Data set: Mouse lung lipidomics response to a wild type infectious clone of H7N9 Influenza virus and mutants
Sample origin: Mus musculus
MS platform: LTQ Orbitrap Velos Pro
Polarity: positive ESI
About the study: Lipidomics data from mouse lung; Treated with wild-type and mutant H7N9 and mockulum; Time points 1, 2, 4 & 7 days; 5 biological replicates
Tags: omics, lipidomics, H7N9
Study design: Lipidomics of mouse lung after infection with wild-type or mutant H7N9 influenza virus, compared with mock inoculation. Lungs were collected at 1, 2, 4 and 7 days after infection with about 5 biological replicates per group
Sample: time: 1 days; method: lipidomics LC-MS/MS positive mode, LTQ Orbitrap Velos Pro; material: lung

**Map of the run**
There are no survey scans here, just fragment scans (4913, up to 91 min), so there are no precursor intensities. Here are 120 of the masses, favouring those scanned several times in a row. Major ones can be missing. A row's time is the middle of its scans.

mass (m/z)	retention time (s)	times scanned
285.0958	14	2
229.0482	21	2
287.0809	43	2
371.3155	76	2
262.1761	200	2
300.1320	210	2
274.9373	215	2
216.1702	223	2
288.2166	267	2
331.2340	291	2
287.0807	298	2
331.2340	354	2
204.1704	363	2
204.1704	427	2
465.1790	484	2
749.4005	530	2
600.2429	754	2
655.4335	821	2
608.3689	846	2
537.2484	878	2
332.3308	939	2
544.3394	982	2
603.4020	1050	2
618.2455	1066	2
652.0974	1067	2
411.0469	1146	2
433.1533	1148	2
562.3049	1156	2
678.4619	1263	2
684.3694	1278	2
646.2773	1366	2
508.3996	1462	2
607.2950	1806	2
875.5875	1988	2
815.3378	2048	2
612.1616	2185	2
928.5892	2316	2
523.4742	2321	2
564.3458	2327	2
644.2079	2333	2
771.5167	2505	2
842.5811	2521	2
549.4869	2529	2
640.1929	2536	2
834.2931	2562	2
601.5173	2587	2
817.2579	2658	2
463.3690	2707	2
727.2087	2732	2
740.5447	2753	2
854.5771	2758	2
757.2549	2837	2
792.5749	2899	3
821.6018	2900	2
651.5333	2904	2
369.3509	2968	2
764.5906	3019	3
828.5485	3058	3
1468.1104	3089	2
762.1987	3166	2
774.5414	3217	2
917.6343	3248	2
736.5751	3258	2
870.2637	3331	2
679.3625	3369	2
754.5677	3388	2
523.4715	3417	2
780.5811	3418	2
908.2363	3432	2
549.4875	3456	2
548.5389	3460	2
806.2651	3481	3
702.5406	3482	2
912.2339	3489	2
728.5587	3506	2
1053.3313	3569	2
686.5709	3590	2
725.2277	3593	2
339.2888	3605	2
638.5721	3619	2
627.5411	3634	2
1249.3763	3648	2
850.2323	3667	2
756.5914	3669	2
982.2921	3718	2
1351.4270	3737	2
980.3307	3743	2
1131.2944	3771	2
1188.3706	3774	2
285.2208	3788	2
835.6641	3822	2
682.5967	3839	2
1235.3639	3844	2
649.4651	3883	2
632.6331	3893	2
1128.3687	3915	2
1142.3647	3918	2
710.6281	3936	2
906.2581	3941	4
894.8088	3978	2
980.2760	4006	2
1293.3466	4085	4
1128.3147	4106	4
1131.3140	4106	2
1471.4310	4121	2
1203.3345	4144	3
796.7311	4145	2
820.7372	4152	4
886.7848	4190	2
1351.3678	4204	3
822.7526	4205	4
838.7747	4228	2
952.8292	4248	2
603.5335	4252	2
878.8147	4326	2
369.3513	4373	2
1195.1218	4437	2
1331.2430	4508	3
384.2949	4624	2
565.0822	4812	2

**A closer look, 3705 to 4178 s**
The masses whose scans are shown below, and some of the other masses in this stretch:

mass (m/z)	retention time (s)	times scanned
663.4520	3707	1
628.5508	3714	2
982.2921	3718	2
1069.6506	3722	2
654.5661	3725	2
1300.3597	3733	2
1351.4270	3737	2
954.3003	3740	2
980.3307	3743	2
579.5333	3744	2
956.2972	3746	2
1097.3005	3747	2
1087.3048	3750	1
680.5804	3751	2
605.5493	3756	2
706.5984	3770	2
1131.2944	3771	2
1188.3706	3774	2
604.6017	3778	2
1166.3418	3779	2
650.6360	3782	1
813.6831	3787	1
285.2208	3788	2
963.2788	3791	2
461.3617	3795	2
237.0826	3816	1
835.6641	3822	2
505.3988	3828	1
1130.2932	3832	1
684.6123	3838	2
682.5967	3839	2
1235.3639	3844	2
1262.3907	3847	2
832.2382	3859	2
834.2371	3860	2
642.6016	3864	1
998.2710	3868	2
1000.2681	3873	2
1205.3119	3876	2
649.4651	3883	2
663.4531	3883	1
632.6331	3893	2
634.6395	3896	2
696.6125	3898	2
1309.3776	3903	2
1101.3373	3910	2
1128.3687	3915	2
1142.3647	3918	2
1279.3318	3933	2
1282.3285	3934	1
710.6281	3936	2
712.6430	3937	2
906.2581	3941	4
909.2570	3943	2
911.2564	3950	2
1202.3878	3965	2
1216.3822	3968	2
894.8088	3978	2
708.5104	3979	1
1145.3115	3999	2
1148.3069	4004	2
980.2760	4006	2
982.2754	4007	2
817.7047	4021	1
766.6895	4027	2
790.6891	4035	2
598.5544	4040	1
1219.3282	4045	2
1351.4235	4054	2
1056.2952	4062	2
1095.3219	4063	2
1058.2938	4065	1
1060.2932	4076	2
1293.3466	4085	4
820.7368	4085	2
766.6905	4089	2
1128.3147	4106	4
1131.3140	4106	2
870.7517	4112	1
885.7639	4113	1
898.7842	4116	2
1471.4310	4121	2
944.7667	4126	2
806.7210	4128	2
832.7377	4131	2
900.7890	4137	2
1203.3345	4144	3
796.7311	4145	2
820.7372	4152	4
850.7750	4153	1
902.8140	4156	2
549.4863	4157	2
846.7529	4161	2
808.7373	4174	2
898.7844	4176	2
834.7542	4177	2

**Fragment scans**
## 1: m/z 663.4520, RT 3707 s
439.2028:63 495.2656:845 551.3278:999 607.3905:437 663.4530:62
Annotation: [M+H]+ of C42H63O4P, probably Tris(2,4-di-tert-butylphenyl)phosphate, CC(C)(C)c1ccc(OP(=O)(Oc2ccc(C(C)(C)C)cc2C(C)(C)C)Oc2ccc(C(C)(C)C)cc2C(C)(C)C)c(C(C)(C)C)c1. (p = 0.80). Class: Organic phosphoric acids and derivatives.
Candidates for C42H63O4P [M+H]+, with the chance of each:
  Tris(2,4-di-tert-butylphenyl)phosphate, CC(C)(C)c1ccc(OP(=O)(Oc2ccc(C(C)(C)C)cc2C(C)(C)C)Oc2ccc(C(C)(C)C)cc2C(C)(C)C)c(C(C)(C)C)c1: 0.80
  tris(3,5-ditert-butylphenyl) phosphate, CC(C)(C)c1cc(OP(=O)(Oc2cc(C(C)(C)C)cc(C(C)(C)C)c2)Oc2cc(C(C)(C)C)cc(C(C)(C)C)c2)cc(C(C)(C)C)c1: 0.04
  other: 0.16
Peak assignments:
  663.4530 C42H64O4P+ (precursor)
  607.3905 C38H56O4P+ loss of C4H8
  551.3278 C34H48O4P+ loss of C8H16
  495.2656 C30H40O4P+ loss of C12H24
  439.2028 C26H32O4P+

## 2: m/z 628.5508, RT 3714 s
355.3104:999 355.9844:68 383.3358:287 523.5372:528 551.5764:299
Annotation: Composition C37H74NO6+; not identified further. A better scan would help confirm this.

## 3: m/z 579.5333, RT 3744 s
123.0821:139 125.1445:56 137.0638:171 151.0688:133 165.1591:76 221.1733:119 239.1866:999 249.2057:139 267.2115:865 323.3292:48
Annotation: Composition C37H71O4+; not identified further. A better scan would help confirm this.

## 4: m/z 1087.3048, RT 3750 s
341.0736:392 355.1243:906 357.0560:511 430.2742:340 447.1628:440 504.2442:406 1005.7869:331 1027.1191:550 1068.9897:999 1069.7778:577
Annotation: Ion formula probably C52H56NaO24+.

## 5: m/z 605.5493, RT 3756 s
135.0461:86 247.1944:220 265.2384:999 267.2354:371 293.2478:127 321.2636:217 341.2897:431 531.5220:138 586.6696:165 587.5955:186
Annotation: Composition C39H73O4+; not identified further. A better scan would help confirm this.

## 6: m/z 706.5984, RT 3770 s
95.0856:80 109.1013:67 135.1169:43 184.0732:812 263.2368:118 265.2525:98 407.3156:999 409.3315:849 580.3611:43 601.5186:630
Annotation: By mass alone: 109.1013 C8H13+, 95.0856 C7H11+. No formula scored well. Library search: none.

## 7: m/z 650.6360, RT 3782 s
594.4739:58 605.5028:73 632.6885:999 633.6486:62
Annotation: Likely inorganic or metal-containing ion. (p = 0.65)

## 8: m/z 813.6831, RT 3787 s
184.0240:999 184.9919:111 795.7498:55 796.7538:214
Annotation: Ion formula probably C47H94N2O6P+.

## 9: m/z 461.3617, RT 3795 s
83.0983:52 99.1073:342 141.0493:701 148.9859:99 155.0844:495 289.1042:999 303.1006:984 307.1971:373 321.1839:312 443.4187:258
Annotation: Composition C29H49O4+; not identified further. A better scan would help confirm this. Some main peaks are unassigned, so the spectrum may be mixed.

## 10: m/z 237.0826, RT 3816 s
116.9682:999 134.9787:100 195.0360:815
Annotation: Likely inorganic or metal-containing ion. (p = 0.93)

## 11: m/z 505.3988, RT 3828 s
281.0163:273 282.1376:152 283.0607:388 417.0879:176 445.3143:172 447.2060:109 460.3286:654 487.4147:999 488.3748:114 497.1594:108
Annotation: Likely siloxane background ion. A better scan would help confirm this. (p = 0.93)

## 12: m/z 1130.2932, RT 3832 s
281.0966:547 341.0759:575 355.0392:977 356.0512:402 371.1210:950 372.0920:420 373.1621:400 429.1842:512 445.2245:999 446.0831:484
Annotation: Likely siloxane background ion. A better scan would help confirm this. (p = 0.93)

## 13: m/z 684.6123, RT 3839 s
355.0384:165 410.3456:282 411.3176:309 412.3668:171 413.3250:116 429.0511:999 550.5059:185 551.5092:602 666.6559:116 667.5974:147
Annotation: Ion formula probably C41H82NO6+.

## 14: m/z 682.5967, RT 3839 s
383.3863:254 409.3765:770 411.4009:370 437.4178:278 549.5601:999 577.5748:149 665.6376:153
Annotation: Composition C41H80NO6+; not identified further. A better scan would help confirm this.

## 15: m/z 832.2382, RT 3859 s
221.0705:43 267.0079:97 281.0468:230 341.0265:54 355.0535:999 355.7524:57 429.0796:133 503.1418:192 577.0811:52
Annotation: Likely siloxane background ion. A better scan would help confirm this. (p = 0.93)

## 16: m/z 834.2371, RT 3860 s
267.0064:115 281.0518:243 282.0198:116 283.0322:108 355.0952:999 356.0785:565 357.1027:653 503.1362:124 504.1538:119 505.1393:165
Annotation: Likely siloxane background ion. A better scan would help confirm this. (p = 0.93)

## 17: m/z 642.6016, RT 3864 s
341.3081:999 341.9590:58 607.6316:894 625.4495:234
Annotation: Composition C39H80NO5+; not identified further.

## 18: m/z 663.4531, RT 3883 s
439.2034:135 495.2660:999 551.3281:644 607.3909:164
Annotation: [M+H]+ of C42H63O4P, probably Tris(2,4-di-tert-butylphenyl)phosphate, CC(C)(C)c1ccc(OP(=O)(Oc2ccc(C(C)(C)C)cc2C(C)(C)C)Oc2ccc(C(C)(C)C)cc2C(C)(C)C)c(C(C)(C)C)c1. (p = 0.80). Class: Organic phosphoric acids and derivatives.
Candidates for C42H63O4P [M+H]+, with the chance of each:
  Tris(2,4-di-tert-butylphenyl)phosphate, CC(C)(C)c1ccc(OP(=O)(Oc2ccc(C(C)(C)C)cc2C(C)(C)C)Oc2ccc(C(C)(C)C)cc2C(C)(C)C)c(C(C)(C)C)c1: 0.80
  tris(3,5-ditert-butylphenyl) phosphate, CC(C)(C)c1cc(OP(=O)(Oc2cc(C(C)(C)C)cc(C(C)(C)C)c2)Oc2cc(C(C)(C)C)cc(C(C)(C)C)c2)cc(C(C)(C)C)c1: 0.04
  other: 0.16
Peak assignments:
  607.3909 C38H56O4P+ loss of C4H8
  551.3281 C34H48O4P+ loss of C8H16
  495.2660 C30H40O4P+ loss of C12H24
  439.2034 C26H32O4P+

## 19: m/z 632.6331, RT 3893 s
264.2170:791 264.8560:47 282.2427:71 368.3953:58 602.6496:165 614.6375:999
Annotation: Likely inorganic or metal-containing ion. (p = 0.80)

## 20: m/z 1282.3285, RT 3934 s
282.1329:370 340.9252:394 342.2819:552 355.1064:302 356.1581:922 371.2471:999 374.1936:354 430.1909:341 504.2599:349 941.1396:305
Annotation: Ion formula probably C63H58Cl2N9O17+. (p = 0.89)

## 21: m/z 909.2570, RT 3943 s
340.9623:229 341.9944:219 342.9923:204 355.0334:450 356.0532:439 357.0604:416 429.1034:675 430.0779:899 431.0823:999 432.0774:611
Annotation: Likely siloxane background ion. A better scan would help confirm this. (p = 0.93)

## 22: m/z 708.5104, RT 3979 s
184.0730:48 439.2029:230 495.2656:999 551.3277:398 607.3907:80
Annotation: Ranked ion formulas (unconfirmed): C44H71NO4P+ 0.11. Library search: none.

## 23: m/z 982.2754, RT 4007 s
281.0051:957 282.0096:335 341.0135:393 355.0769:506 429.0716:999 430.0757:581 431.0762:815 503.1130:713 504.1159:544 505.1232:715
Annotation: Likely siloxane background ion. A better scan would help confirm this. (p = 0.93)

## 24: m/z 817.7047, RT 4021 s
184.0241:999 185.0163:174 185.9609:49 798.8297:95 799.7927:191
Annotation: Ion formula probably C47H96N2O6P+. The selected precursor is its M+2 isotope peak.

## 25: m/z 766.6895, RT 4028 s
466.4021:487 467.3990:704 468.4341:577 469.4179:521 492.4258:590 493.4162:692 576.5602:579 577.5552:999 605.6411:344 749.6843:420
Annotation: Ion formula probably C47H92NO6+.

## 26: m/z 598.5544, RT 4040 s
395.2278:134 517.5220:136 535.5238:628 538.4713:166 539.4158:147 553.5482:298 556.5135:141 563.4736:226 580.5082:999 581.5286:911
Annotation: Ion formula probably C40H72NO2+.

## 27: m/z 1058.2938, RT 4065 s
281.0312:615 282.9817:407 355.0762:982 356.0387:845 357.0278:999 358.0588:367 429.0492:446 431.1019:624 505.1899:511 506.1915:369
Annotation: Likely siloxane background ion. A better scan would help confirm this. (p = 0.93)

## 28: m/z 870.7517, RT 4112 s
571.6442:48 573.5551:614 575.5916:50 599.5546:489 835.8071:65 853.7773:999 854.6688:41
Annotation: Composition C55H100NO6+; not identified further. A better scan would help confirm this. Some main peaks are unassigned, so the spectrum may be mixed.

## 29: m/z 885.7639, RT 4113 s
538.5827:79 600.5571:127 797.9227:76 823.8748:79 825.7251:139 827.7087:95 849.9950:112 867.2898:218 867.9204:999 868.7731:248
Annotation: Ion formula probably C55H101N2O6+. Another ion of the same compound would help confirm this.

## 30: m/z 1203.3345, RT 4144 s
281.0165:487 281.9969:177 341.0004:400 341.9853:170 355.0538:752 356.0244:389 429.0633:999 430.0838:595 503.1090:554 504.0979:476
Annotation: Likely siloxane background ion. A better scan would help confirm this. (p = 0.93)

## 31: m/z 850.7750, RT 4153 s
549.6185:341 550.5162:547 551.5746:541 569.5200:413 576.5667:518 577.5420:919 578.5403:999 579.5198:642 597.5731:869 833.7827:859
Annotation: Ion formula probably C53H102NO6+. The selected precursor is its M+2 isotope peak.

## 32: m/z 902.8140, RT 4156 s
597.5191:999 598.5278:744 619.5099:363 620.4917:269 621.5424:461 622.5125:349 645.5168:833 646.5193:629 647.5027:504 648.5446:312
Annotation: Ion formula probably C57H108NO6+.

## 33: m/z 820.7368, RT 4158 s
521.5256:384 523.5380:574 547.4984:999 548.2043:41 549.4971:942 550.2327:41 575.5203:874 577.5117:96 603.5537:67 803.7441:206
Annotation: Ion formula probably C51H98NO6+.

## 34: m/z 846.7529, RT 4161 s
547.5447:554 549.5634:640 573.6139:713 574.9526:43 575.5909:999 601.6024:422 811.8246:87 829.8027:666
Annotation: Ion formula probably C53H100NO6+.

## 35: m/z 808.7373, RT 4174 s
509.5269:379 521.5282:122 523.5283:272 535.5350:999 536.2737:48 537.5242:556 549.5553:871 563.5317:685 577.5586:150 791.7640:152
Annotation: Ion formula probably C50H98NO6+.

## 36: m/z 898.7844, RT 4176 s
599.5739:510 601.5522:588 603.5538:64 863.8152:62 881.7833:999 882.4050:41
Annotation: Composition C57H104NO6+; not identified further. (p = 0.98). Class: Glycerolipids. A better scan would help confirm this.
Peak assignments:
  881.7833 C57H103NO5+•
  599.5739 C41H75O2+

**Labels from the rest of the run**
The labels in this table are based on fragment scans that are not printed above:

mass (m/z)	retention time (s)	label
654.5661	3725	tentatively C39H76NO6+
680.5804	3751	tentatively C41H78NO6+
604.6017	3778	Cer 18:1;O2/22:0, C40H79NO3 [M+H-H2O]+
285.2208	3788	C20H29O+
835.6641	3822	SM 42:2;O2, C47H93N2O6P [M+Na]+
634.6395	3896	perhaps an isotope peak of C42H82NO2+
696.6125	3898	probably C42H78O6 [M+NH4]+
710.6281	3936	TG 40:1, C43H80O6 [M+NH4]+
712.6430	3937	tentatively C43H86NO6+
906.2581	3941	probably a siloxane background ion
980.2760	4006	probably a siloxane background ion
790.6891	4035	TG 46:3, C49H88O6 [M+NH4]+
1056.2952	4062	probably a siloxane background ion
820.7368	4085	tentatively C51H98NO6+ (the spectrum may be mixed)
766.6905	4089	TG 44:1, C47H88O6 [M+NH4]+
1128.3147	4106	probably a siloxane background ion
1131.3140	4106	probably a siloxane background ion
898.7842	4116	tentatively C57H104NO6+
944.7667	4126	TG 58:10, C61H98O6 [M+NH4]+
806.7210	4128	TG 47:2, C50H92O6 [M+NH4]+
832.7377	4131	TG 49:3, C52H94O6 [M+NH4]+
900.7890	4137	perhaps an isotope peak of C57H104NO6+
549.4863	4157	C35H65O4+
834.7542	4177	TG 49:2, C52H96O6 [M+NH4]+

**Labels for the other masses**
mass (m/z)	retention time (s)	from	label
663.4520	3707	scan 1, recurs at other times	likely Tris(2,4-di-tert-butylphenyl)phosphate, C42H63O4P [M+H]+, usually a lab contaminant (perhaps background, or a peak's tail)
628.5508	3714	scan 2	probably C37H74NO6+
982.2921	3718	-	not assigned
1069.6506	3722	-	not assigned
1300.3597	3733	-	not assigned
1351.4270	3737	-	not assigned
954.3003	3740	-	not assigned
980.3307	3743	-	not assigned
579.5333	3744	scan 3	probably C37H71O4+
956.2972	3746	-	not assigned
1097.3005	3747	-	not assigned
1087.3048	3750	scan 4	tentatively C52H56NaO24+
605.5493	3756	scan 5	probably C39H73O4+
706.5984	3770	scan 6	not assigned
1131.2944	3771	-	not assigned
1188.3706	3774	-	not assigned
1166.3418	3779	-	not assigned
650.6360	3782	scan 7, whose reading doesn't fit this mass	not assigned
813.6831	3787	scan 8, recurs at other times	tentatively C47H94N2O6P+ (perhaps background, or a peak's tail)
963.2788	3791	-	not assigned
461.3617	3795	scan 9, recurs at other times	probably C29H49O4+ (the spectrum may be mixed) (perhaps background, or a peak's tail)
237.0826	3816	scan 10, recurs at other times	probably an inorganic or metal-containing ion (perhaps background, or a peak's tail)
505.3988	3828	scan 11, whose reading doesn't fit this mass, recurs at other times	not assigned (perhaps background, or a peak's tail)
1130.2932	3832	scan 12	probably a siloxane background ion
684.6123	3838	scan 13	tentatively C41H82NO6+
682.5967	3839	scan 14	probably C41H80NO6+
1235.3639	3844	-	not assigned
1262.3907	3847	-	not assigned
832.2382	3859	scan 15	probably a siloxane background ion
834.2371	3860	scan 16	probably a siloxane background ion
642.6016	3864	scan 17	probably C39H80NO5+
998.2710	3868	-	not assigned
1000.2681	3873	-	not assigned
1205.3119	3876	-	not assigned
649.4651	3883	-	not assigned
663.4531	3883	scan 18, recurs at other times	likely Tris(2,4-di-tert-butylphenyl)phosphate, C42H63O4P [M+H]+, usually a lab contaminant (perhaps background, or a peak's tail)
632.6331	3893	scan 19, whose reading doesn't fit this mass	not assigned
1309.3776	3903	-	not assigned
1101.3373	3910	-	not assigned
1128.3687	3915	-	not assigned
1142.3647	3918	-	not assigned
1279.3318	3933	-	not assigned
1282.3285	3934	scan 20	tentatively C63H58Cl2N9O17+
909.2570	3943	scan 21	probably a siloxane background ion
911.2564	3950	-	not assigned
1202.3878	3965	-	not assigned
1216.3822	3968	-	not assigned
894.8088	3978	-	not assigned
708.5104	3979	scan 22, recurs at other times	not assigned (perhaps background, or a peak's tail)
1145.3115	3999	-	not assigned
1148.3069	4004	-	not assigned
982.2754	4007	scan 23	probably a siloxane background ion
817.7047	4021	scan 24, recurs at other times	perhaps an isotope peak of C47H96N2O6P+ (perhaps background, or a peak's tail)
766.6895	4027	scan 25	tentatively C47H92NO6+
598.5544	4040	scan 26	tentatively C40H72NO2+
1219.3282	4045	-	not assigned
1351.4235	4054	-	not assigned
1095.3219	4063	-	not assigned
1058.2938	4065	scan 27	probably a siloxane background ion
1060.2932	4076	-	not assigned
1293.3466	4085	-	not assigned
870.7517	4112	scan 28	probably C55H100NO6+ (the spectrum may be mixed)
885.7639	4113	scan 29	tentatively C55H101N2O6+
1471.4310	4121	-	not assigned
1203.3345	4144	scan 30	probably a siloxane background ion
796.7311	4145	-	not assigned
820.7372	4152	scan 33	tentatively C51H98NO6+
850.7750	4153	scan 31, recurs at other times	perhaps an isotope peak of C53H102NO6+ (perhaps background, or a peak's tail)
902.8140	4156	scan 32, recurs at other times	tentatively C57H108NO6+ (perhaps background, or a peak's tail)
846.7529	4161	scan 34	tentatively C53H100NO6+
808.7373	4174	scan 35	tentatively C50H98NO6+
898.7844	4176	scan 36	probably C57H104NO6+